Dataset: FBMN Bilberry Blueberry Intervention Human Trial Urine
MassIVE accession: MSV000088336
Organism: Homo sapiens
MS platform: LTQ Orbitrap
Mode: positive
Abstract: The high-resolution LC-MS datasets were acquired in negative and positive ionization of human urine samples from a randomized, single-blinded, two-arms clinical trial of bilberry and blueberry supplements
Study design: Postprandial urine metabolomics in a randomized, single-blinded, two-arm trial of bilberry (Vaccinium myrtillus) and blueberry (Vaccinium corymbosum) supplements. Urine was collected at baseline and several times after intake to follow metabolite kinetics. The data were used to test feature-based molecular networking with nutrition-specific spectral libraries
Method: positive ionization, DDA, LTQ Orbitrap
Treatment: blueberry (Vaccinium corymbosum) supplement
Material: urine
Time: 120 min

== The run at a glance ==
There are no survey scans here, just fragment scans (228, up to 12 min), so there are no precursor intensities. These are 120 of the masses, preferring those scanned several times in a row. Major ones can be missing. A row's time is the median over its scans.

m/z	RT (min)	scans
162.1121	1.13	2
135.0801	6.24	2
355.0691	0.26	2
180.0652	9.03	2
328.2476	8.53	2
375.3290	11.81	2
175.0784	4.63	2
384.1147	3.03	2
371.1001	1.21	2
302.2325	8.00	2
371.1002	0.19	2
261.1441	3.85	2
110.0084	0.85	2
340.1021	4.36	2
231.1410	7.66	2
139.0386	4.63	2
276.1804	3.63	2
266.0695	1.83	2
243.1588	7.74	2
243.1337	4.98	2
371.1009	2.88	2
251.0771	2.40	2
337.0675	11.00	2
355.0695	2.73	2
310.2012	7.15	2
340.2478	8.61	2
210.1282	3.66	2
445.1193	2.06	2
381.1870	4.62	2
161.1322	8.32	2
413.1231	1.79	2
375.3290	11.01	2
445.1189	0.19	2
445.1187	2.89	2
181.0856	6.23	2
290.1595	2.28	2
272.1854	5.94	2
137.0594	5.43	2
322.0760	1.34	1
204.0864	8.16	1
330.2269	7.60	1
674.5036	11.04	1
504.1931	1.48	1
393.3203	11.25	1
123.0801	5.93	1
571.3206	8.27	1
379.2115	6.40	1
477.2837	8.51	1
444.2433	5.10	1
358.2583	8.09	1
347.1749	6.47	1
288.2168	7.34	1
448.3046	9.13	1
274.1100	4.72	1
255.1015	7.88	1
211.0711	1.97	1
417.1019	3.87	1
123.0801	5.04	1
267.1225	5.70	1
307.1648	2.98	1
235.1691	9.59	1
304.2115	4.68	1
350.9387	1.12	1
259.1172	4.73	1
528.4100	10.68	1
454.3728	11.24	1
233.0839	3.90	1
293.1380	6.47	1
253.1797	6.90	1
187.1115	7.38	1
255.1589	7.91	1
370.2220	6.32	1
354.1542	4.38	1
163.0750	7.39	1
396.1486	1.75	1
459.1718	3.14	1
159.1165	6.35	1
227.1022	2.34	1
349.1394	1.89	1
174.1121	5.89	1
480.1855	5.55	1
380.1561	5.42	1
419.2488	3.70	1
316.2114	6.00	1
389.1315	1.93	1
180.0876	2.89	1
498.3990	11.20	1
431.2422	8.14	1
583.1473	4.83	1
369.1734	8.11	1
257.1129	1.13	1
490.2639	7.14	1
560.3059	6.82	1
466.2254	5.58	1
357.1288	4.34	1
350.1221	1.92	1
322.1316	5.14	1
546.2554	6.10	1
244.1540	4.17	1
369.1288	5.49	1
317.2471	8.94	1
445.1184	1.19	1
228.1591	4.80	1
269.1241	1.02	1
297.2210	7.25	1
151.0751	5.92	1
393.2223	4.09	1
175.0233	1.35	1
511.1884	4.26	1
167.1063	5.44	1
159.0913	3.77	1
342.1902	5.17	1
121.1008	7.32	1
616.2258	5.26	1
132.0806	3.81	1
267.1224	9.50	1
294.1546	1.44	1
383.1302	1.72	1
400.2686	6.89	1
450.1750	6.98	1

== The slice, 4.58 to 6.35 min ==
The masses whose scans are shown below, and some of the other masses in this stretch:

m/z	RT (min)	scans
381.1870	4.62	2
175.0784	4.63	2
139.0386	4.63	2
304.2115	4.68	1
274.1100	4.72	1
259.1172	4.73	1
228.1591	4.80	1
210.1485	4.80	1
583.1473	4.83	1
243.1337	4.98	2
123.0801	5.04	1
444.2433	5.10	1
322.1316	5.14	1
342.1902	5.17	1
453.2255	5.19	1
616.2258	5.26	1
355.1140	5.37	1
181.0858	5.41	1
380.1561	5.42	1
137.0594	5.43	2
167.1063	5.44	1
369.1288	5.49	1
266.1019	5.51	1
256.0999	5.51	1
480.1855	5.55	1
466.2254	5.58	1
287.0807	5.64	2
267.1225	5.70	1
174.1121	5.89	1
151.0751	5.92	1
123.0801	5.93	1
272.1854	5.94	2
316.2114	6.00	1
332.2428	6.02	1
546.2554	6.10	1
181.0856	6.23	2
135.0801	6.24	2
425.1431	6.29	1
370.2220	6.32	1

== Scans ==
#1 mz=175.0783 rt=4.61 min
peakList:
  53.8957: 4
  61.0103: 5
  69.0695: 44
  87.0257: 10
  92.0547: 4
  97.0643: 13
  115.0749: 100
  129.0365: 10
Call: The ion is C8H15O2S+.
Peak formulas, by exact mass:
  m/z 61.0103 C2H5S+ (loss of C6H10O2)
  m/z 69.0695 C5H9+ (loss of C3H6O2S)
  m/z 87.0257 C4H7S+ (loss of C4H8O2)
  m/z 97.0643 C6H9O+ (loss of C2H6OS)
  m/z 115.0749 C6H11O2+ (loss of C2H4S)
  m/z 129.0365 C6H9OS+ (loss of C2H6O)

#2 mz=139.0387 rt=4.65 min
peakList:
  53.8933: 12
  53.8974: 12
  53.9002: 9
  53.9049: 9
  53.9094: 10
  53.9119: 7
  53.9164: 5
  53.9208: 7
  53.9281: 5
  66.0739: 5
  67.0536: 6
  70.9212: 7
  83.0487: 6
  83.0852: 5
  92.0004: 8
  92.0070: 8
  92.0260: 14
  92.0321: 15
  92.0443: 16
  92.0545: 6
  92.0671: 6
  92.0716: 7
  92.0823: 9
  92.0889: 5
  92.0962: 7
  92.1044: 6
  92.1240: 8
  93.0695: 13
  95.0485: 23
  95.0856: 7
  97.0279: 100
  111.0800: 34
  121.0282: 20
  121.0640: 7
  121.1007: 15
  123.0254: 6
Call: The ion is C7H7O3+.
Peak formulas, by exact mass:
  m/z 67.0536 C5H7+ (loss of C2O3)
  m/z 83.0487 C5H7O+ (loss of C2O2)
  m/z 92.0260 C6H4O+•
  m/z 95.0485 C6H7O+ (loss of CO2)
  m/z 97.0279 C5H5O2+ (loss of C2H2O)
  m/z 121.0282 C7H5O2+ (loss of H2O)

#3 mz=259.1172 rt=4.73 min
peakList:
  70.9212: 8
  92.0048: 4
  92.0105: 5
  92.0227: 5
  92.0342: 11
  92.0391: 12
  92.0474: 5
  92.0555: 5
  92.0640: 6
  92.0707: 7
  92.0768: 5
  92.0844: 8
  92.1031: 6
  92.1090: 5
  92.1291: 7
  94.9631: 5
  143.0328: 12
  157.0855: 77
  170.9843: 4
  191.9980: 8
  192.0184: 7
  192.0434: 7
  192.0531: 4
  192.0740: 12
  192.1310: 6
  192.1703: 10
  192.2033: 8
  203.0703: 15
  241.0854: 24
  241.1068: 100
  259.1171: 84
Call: Likely formula C12H18O6 ([M+H]+, ion C12H19O6+).
Peak formulas, by exact mass:
  m/z 157.0855 C8H13O3+ (loss of C4H6O3)
  m/z 241.1068 C12H17O5+ (loss of H2O)
  m/z 259.1171 C12H19O6+ (precursor)

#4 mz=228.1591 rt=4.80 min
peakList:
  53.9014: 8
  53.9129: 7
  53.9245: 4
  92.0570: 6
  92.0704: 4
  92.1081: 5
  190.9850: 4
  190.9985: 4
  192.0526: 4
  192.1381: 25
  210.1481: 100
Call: The ion is C12H22NO3+.
Peak formulas, by exact mass:
  m/z 92.0704 C3H10NO2+ (loss of C9H12O)
  m/z 192.1381 C12H18NO+ (loss of 2 H2O)
  m/z 210.1481 C12H20NO2+ (loss of H2O)

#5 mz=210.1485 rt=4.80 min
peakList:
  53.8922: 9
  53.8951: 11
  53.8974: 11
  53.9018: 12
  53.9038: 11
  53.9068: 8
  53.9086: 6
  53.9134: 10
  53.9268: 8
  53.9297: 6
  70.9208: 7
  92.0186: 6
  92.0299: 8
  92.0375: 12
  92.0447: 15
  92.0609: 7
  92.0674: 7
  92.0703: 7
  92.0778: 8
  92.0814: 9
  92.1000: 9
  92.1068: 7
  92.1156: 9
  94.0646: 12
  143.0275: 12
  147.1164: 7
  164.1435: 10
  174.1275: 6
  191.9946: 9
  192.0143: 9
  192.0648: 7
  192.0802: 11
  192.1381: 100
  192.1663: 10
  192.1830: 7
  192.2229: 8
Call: The ion is C12H20NO2+.
Peak formulas, by exact mass:
  m/z 92.0703 C3H10NO2+ (loss of C9H10)
  m/z 94.0646 C6H8N+ (loss of C6H12O2)
  m/z 147.1164 C11H15+ (loss of CH5NO2)
  m/z 164.1435 C11H18N+ (loss of CH2O2)
  m/z 174.1275 C12H16N+ (loss of 2 H2O)
  m/z 192.1381 C12H18NO+ (loss of H2O)

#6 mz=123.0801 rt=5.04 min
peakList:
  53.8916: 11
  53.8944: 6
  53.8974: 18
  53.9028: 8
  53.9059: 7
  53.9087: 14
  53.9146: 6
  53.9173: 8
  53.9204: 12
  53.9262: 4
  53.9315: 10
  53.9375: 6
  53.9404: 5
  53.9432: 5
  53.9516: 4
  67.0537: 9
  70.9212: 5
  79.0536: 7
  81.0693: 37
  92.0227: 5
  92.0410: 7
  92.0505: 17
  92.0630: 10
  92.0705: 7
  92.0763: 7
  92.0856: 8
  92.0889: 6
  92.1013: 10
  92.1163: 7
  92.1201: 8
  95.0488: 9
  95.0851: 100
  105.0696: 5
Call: The ion is C8H11O+.
Peak formulas, by exact mass:
  m/z 67.0537 C5H7+ (loss of C3H4O)
  m/z 79.0536 C6H7+ (loss of C2H4O)
  m/z 81.0693 C6H9+ (loss of C2H2O)
  m/z 95.0488 C6H7O+ (loss of C2H4)
  m/z 95.0851 C7H11+ (loss of CO)
  m/z 105.0696 C8H9+ (loss of H2O)

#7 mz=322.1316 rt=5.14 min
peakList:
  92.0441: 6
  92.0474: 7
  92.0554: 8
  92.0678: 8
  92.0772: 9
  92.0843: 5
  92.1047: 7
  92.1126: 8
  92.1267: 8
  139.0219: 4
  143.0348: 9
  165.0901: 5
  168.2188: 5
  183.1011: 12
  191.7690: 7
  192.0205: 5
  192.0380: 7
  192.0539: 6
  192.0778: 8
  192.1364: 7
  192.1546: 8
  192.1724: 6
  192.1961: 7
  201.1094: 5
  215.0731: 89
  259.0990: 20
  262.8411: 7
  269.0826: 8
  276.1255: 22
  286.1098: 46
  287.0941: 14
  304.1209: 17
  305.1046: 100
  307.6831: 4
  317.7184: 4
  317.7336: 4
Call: Likely formula C13H23NO6S ([M+H]+, ion C13H24NO6S+).
Peak formulas, by exact mass:
  m/z 139.0219 C7H7OS+
  m/z 165.0901 C10H13O2+
  m/z 183.1011 C10H15O3+ (loss of C3H9NO3S)
  m/z 215.0731 C10H15O3S+ (loss of C3H9NO3)
  m/z 259.0990 C12H19O4S+ (loss of CH5NO2)
  m/z 269.0826 C13H17O4S+ (loss of 2 H2O + NH3)
  m/z 276.1255 C12H22NO4S+ (loss of CH2O2)
  m/z 286.1098 C13H20NO4S+ (loss of 2 H2O)
  m/z 287.0941 C13H19O5S+ (loss of H2O + NH3)
  m/z 304.1209 C13H22NO5S+ (loss of H2O)
  m/z 305.1046 C13H21O6S+ (loss of NH3)

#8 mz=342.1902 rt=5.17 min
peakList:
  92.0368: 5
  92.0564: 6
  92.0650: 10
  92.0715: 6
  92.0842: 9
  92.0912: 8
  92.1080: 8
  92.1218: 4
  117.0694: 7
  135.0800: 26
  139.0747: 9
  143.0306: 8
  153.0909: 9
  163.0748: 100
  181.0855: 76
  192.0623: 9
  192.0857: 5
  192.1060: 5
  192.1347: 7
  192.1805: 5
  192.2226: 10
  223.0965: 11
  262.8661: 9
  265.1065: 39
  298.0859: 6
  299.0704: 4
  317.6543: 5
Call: Tentative composition C17H28NO6+.
Peak formulas, by exact mass:
  m/z 117.0694 C9H9+
  m/z 135.0800 C9H11O+
  m/z 139.0747 C8H11O2+
  m/z 153.0909 C9H13O2+ (loss of C8H15NO4)
  m/z 163.0748 C10H11O2+ (loss of C7H17NO4)
  m/z 181.0855 C10H13O3+ (loss of C7H15NO3)
  m/z 192.0857 C7H14NO5+ (loss of C10H14O)
  m/z 223.0965 C12H15O4+ (loss of C5H13NO2)
  m/z 265.1065 C14H17O5+

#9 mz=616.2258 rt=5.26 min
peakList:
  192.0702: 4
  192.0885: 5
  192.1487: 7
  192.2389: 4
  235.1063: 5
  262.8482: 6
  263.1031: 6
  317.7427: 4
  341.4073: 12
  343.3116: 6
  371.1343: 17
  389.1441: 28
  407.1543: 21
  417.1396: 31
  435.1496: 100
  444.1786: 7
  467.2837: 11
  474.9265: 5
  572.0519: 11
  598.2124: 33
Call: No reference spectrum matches. Candidate ion formulas, none certain: C26H39N3O12P+, score 0.41.

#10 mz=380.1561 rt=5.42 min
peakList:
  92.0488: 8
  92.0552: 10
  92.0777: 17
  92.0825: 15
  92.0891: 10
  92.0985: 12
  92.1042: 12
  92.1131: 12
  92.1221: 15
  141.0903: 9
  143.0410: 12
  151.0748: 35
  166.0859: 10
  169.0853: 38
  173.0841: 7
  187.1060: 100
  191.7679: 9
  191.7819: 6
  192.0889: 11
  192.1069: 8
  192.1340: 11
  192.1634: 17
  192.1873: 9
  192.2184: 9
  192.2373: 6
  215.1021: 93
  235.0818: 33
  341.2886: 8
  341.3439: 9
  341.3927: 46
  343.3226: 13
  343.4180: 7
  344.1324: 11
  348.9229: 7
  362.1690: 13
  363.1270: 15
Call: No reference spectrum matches. No formula scored well.

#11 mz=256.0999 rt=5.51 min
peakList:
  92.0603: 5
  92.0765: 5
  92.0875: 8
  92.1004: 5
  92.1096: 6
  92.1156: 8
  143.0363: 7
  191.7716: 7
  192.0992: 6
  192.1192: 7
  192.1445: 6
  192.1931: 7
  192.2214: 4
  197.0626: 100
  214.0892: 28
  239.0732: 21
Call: Likely formula C12H17NO3S ([M+H]+, ion C12H18NO3S+).
Peak formulas, by exact mass:
  m/z 197.0626 C10H13O2S+ (loss of C2H5NO)
  m/z 214.0892 C10H16NO2S+ (loss of C2H2O)
  m/z 239.0732 C12H15O3S+ (loss of NH3)

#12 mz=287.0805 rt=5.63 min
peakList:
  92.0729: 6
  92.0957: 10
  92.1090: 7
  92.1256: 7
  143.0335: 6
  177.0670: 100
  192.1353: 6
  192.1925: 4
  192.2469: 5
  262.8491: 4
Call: Tentatively CCC1(COP(C)(=O)OC)COP(C)(=O)OC1 (C9H20O6P2, [M+H]+). A better scan would help confirm this.
Peak formulas, by exact mass:
  m/z 177.0670 C7H14O3P+ (loss of C2H7O3P)
Chance of each structure for C9H20O6P2 [M+H]+:
  62% CCC1(COP(C)(=O)OC)COP(C)(=O)OC1
  38% none of these

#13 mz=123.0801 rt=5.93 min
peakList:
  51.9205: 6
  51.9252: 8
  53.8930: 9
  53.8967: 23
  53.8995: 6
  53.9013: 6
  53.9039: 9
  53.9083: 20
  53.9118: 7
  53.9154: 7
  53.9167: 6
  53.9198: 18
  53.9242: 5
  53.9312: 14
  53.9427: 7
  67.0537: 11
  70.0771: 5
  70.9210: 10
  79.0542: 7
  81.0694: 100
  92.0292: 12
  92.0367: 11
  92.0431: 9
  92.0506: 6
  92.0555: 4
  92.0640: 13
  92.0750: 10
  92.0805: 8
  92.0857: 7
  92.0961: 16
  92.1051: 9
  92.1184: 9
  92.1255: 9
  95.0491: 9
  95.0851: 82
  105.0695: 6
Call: The ion is C8H11O+.
Peak formulas, by exact mass:
  m/z 67.0537 C5H7+ (loss of C3H4O)
  m/z 79.0542 C6H7+ (loss of C2H4O)
  m/z 81.0694 C6H9+ (loss of C2H2O)
  m/z 95.0491 C6H7O+ (loss of C2H4)
  m/z 95.0851 C7H11+ (loss of CO)
  m/z 105.0695 C8H9+ (loss of H2O)

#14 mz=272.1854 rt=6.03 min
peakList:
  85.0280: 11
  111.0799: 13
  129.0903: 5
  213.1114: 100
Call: The ion is C14H26NO4+.
Peak formulas, by exact mass:
  m/z 85.0280 C4H5O2+ (loss of C10H21NO2)
  m/z 111.0799 C7H11O+ (loss of C7H15NO3)
  m/z 129.0903 C7H13O2+ (loss of C7H13NO2)
  m/z 213.1114 C11H17O4+ (loss of C3H9N)

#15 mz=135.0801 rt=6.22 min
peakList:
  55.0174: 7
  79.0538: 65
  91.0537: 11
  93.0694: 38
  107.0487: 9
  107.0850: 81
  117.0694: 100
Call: The ion is C9H11O+.
Peak formulas, by exact mass:
  m/z 55.0174 C3H3O+ (loss of C6H8)
  m/z 79.0538 C6H7+ (loss of C3H4O)
  m/z 91.0537 C7H7+ (loss of C2H4O)
  m/z 93.0694 C7H9+ (loss of C2H2O)
  m/z 107.0487 C7H7O+ (loss of C2H4)
  m/z 107.0850 C8H11+ (loss of CO)
  m/z 117.0694 C9H9+ (loss of H2O)

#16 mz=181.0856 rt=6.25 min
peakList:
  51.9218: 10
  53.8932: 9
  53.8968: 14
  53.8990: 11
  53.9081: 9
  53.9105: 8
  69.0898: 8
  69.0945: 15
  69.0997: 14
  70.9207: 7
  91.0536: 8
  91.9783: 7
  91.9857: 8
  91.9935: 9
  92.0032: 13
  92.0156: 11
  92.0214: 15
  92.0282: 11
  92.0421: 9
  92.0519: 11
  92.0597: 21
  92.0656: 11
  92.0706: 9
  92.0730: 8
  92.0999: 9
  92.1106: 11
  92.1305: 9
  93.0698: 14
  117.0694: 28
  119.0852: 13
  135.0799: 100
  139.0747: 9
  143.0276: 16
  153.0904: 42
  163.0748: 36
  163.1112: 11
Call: The ion is C10H13O3+.
Peak formulas, by exact mass:
  m/z 91.0536 C7H7+ (loss of C3H6O3)
  m/z 93.0698 C7H9+ (loss of C3H4O3)
  m/z 117.0694 C9H9+ (loss of CH2O2 + H2O)
  m/z 119.0852 C9H11+ (loss of CH2O3)
  m/z 135.0799 C9H11O+ (loss of CH2O2)
  m/z 139.0747 C8H11O2+ (loss of C2H2O)
  m/z 153.0904 C9H13O2+ (loss of CO)
  m/z 163.0748 C10H11O2+ (loss of H2O)

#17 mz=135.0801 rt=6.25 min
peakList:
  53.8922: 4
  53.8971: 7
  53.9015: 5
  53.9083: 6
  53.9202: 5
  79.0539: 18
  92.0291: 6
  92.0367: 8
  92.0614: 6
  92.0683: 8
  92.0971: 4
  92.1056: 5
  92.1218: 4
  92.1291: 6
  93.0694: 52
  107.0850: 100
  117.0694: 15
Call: Likely formula C9H10O ([M+H]+, ion C9H11O+).
Peak formulas, by exact mass:
  m/z 79.0539 C6H7+ (loss of C3H4O)
  m/z 93.0694 C7H9+ (loss of C2H2O)
  m/z 107.0850 C8H11+ (loss of CO)
  m/z 117.0694 C9H9+ (loss of H2O)

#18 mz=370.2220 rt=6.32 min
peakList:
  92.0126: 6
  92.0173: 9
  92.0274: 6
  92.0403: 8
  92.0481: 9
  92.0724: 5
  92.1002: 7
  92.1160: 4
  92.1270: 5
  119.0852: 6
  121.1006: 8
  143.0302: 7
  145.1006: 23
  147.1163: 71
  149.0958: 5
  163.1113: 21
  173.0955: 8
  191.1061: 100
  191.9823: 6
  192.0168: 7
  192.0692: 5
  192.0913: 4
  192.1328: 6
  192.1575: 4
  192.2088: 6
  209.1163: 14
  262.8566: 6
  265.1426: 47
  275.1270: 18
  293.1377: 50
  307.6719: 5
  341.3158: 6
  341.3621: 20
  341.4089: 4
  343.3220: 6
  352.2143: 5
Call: The ion is C19H32NO6+.
Peak formulas, by exact mass:
  m/z 119.0852 C9H11+
  m/z 121.1006 C9H13+
  m/z 145.1006 C11H13+
  m/z 147.1163 C11H15+
  m/z 149.0958 C10H13O+
  m/z 163.1113 C11H15O+
  m/z 173.0955 C12H13O+
  m/z 191.1061 C12H15O2+ (loss of C7H17NO4)
  m/z 209.1163 C12H17O3+ (loss of C7H15NO3)
  m/z 265.1426 C15H21O4+ (loss of C4H11NO2)
  m/z 275.1270 C16H19O4+
  m/z 293.1377 C16H21O5+

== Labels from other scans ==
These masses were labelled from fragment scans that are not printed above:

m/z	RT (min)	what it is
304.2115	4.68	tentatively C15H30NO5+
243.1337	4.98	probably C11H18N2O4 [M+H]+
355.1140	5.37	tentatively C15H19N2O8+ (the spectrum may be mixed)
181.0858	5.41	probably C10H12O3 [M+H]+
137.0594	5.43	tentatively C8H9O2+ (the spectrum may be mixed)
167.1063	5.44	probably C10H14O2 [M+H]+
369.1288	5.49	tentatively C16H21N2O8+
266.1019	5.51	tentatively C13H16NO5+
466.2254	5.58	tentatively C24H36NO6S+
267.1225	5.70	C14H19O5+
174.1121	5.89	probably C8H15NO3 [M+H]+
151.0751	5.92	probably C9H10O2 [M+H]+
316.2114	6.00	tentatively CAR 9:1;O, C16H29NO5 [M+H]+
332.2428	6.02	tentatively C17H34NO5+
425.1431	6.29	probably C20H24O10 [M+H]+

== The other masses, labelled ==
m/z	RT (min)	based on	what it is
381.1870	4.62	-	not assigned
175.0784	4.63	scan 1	C8H15O2S+
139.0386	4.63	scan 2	C7H7O3+
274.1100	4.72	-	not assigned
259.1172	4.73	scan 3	probably C12H18O6 [M+H]+
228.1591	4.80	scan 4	C12H22NO3+
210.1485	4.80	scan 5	C12H20NO2+
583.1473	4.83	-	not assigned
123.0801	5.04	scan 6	C8H11O+
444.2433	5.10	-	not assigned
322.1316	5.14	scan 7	probably C13H23NO6S [M+H]+
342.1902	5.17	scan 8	tentatively C17H28NO6+
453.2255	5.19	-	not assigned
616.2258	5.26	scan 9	not assigned
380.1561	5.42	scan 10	not assigned
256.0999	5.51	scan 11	probably C12H17NO3S [M+H]+
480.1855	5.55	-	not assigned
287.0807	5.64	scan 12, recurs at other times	tentatively CCC1(COP(C)(=O)OC)COP(C)(=O)OC1, C9H20O6P2 [M+H]+, usually a lab contaminant (perhaps background, or a peak's tail)
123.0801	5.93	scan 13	C8H11O+
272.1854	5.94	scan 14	C14H26NO4+
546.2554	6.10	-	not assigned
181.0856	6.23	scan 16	C10H13O3+
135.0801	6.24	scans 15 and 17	probably C9H10O [M+H]+
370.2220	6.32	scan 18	C19H32NO6+